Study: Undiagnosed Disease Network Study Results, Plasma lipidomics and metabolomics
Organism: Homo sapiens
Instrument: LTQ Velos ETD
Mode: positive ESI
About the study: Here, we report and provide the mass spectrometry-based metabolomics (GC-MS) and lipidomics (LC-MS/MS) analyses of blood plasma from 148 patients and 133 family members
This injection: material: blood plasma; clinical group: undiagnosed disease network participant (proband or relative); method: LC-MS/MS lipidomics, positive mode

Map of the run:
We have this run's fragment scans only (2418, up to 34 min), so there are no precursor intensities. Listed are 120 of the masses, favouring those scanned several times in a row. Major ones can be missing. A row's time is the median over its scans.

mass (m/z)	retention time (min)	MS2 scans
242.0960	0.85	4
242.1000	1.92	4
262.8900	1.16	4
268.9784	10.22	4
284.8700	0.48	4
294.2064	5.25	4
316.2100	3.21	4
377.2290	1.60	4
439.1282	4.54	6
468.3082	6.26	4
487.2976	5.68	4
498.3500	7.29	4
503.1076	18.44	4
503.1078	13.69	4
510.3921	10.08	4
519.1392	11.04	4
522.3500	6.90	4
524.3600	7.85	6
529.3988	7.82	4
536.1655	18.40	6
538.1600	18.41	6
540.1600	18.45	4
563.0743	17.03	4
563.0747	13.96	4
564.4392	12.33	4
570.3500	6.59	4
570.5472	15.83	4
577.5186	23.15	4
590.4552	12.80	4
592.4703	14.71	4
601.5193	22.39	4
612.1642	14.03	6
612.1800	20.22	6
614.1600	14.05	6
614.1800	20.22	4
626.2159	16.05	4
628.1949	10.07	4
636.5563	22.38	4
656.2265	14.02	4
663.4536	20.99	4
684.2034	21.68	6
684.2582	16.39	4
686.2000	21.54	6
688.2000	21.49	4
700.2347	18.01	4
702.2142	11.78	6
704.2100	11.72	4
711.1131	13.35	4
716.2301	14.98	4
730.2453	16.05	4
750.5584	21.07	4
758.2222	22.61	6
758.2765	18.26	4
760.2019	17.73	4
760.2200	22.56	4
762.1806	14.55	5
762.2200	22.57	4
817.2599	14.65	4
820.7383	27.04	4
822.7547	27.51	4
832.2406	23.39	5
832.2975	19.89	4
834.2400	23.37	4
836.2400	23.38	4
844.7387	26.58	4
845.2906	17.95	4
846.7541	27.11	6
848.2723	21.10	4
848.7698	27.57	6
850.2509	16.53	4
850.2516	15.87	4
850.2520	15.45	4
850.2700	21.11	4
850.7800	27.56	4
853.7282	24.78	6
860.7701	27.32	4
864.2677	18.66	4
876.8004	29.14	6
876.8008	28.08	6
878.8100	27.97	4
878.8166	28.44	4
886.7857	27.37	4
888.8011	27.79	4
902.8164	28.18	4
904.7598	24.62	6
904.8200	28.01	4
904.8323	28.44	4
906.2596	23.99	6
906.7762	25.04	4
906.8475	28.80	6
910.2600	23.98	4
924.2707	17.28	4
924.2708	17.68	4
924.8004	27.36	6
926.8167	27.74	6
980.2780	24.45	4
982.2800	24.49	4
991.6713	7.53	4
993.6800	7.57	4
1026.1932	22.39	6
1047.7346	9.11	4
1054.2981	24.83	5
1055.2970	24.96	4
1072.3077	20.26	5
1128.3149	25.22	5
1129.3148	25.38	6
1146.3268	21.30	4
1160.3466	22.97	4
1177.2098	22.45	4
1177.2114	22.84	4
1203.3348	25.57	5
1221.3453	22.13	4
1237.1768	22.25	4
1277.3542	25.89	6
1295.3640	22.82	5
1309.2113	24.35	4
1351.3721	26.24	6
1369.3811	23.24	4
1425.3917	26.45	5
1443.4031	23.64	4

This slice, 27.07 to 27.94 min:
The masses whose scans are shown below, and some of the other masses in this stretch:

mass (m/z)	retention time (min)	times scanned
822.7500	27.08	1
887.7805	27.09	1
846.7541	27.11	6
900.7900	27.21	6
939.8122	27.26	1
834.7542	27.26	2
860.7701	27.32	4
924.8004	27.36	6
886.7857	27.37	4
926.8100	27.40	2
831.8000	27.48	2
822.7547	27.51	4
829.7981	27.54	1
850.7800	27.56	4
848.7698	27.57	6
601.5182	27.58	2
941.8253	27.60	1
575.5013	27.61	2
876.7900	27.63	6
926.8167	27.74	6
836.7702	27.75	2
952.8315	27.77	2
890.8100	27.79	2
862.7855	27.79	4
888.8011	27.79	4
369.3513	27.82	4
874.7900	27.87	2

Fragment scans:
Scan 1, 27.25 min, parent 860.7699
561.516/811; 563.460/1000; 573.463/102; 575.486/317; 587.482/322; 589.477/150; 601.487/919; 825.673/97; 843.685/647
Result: Composition C54H102NO6+; not identified further. A better scan would help confirm this. Some main peaks are unassigned, so the spectrum may be mixed.

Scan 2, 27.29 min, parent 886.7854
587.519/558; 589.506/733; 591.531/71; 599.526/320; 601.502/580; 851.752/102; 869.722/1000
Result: Ion formula probably C56H104NO6+.

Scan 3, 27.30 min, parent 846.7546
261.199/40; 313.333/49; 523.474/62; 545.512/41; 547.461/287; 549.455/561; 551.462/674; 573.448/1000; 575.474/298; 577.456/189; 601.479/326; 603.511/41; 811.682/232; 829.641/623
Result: Composition C53H100NO6+; not identified further. A better scan would help confirm this. Some main peaks are unassigned, so the spectrum may be mixed.

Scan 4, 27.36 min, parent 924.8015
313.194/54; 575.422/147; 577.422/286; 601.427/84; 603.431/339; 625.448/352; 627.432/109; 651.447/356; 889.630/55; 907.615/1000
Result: Ion formula probably C59H106NO6+. Some main peaks are unassigned, so the spectrum may be mixed.

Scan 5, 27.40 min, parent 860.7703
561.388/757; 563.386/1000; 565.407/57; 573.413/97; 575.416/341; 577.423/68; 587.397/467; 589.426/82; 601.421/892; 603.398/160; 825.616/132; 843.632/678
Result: Ion formula probably C54H102NO6+. A better scan would help confirm this. Some main peaks are unassigned, so the spectrum may be mixed.

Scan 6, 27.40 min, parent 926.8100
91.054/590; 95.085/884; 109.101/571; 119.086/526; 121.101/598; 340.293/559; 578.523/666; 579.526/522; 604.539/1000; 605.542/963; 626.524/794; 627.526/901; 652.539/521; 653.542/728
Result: Composition C59H106NO6+; not identified further. The selected precursor is its M+2 isotope peak.

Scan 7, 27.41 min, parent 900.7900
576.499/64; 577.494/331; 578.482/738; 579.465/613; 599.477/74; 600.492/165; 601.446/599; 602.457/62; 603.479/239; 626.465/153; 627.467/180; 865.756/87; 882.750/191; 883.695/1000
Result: Ion formula probably C57H104NO6+. The selected precursor is its M+2 isotope peak.

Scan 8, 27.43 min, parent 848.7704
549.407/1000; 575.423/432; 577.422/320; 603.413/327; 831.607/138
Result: Ion formula probably C53H102NO6+. Some main peaks are unassigned, so the spectrum may be mixed.

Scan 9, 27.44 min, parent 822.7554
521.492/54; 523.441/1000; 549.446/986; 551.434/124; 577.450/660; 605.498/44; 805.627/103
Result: Ion formula probably C51H100NO6+. A better scan would help confirm this. Some main peaks are unassigned, so the spectrum may be mixed.

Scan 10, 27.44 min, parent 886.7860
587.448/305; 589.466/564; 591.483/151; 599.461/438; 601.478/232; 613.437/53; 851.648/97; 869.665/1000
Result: Composition C56H104NO6+; not identified further. A better scan would help confirm this. Some main peaks are unassigned, so the spectrum may be mixed.

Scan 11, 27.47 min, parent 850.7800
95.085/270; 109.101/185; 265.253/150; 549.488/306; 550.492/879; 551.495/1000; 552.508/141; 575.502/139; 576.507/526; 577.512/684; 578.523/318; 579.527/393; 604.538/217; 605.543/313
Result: Ion formula probably C53H102NO6+. The selected precursor is its M+2 isotope peak.

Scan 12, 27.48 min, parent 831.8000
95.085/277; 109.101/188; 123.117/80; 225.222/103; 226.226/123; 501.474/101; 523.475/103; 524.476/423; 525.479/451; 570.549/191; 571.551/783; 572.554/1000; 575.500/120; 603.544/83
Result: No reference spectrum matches. Formula: undetermined. By mass alone: 123.117 C9H15+, 109.101 C8H13+, 95.085 C7H11+.

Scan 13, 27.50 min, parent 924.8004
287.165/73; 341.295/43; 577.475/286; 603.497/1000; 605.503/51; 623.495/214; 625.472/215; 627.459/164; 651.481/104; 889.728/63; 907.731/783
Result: Ion formula probably C59H106NO6+. A better scan would help confirm this.

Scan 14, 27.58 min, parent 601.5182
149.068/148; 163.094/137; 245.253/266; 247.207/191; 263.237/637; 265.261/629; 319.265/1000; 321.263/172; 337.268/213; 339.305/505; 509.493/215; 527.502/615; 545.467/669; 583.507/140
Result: Ion formula probably C39H69O4+.

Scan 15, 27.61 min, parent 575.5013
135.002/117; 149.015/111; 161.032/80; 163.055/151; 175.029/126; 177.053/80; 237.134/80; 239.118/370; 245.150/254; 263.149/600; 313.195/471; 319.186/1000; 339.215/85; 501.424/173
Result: Composition C37H67O4+; not identified further. A better scan would help confirm this. Some main peaks are unassigned, so the spectrum may be mixed.

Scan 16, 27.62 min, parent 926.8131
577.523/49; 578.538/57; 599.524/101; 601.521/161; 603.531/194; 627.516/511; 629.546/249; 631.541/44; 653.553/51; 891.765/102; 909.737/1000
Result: Composition C59H108NO6+; not identified further. A better scan would help confirm this.

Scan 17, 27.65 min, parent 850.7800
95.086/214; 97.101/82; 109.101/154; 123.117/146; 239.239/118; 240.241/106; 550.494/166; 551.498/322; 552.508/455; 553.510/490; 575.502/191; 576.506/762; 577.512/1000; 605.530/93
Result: Ion formula probably C53H102NO6+. The selected precursor is its M+2 isotope peak.

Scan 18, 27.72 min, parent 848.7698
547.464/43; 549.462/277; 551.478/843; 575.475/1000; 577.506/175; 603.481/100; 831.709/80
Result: Ion formula probably C53H102NO6+. A better scan would help confirm this. Some main peaks are unassigned, so the spectrum may be mixed.

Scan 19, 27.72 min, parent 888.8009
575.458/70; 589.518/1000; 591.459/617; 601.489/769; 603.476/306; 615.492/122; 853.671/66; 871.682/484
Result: Ion formula probably C56H106NO6+.

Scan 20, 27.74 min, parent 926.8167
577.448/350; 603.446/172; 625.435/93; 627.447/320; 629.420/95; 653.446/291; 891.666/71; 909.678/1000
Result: Ion formula probably C59H108NO6+. A better scan would help confirm this. Some main peaks are unassigned, so the spectrum may be mixed.

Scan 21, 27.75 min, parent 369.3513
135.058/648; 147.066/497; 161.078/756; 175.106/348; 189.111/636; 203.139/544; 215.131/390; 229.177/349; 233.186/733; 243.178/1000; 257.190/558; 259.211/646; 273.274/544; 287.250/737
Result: Composition C27H45+; not identified further. A better scan would help confirm this. Some main peaks are unassigned, so the spectrum may be mixed.

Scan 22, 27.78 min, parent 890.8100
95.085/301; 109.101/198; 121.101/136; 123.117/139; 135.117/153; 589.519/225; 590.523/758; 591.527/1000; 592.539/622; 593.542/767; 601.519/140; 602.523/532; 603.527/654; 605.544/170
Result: Composition C56H106NO6+; not identified further. The selected precursor is its M+2 isotope peak.

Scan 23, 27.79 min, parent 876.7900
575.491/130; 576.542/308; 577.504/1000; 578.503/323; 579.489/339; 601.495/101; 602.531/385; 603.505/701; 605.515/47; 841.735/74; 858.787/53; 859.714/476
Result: Ion formula probably C55H104NO6+. The selected precursor is its M+2 isotope peak.

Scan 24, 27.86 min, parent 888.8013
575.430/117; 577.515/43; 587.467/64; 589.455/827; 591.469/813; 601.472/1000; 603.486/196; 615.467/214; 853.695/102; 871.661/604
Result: Composition C56H106NO6+; not identified further. A better scan would help confirm this. Some main peaks are unassigned, so the spectrum may be mixed.

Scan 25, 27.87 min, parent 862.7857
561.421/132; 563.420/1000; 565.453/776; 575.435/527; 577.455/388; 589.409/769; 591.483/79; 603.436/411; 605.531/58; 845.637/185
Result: Ion formula probably C54H104NO6+. Some main peaks are unassigned, so the spectrum may be mixed.

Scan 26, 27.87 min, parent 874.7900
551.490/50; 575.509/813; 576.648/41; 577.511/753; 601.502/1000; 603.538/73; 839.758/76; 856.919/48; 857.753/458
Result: Composition C55H104NO6+; not identified further.

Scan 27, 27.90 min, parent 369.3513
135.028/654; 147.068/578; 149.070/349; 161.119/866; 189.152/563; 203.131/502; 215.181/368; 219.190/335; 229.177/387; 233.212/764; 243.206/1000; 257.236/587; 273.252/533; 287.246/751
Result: Composition C27H45+; not identified further. A better scan would help confirm this. Some main peaks are unassigned, so the spectrum may be mixed.

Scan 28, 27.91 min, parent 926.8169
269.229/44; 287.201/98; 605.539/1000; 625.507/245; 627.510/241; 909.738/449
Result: Ion formula probably C59H108NO6+.
Peaks:
- 625.507 C40H67NO4+•
- 605.539 C38H71NO4+•
- 287.201 C19H27O2+

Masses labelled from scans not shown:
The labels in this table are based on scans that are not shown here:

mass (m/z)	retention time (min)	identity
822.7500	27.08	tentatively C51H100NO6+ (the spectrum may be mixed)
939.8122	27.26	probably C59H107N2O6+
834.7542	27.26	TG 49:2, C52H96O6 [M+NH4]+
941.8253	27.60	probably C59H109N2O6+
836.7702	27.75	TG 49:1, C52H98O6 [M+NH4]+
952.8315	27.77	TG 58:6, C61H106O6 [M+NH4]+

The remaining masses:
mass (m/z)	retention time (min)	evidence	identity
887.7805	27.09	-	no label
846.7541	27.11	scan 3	probably C53H100NO6+ (the spectrum may be mixed)
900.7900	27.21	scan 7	perhaps an isotope peak of C57H104NO6+
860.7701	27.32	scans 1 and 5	probably C54H102NO6+ (the spectrum may be mixed)
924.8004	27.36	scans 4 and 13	tentatively C59H106NO6+ (the spectrum may be mixed)
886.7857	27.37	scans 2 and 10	tentatively C56H104NO6+
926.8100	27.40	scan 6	perhaps an isotope peak of C59H106NO6+
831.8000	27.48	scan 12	no label
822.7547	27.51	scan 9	tentatively C51H100NO6+ (the spectrum may be mixed)
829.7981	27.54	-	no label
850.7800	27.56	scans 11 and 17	perhaps an isotope peak of C53H102NO6+
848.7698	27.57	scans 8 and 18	tentatively C53H102NO6+ (the spectrum may be mixed)
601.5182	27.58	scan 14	tentatively C39H69O4+
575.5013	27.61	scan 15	probably C37H67O4+ (the spectrum may be mixed)
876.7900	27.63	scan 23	perhaps an isotope peak of C55H104NO6+
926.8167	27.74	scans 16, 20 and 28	probably C59H108NO6+
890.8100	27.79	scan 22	perhaps an isotope peak of C56H106NO6+
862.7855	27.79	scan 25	tentatively C54H104NO6+ (the spectrum may be mixed)
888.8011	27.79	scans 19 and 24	tentatively C56H106NO6+
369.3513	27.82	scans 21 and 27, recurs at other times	probably C27H45+ (the spectrum may be mixed) (perhaps background, or a peak's tail)
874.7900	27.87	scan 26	probably C55H104NO6+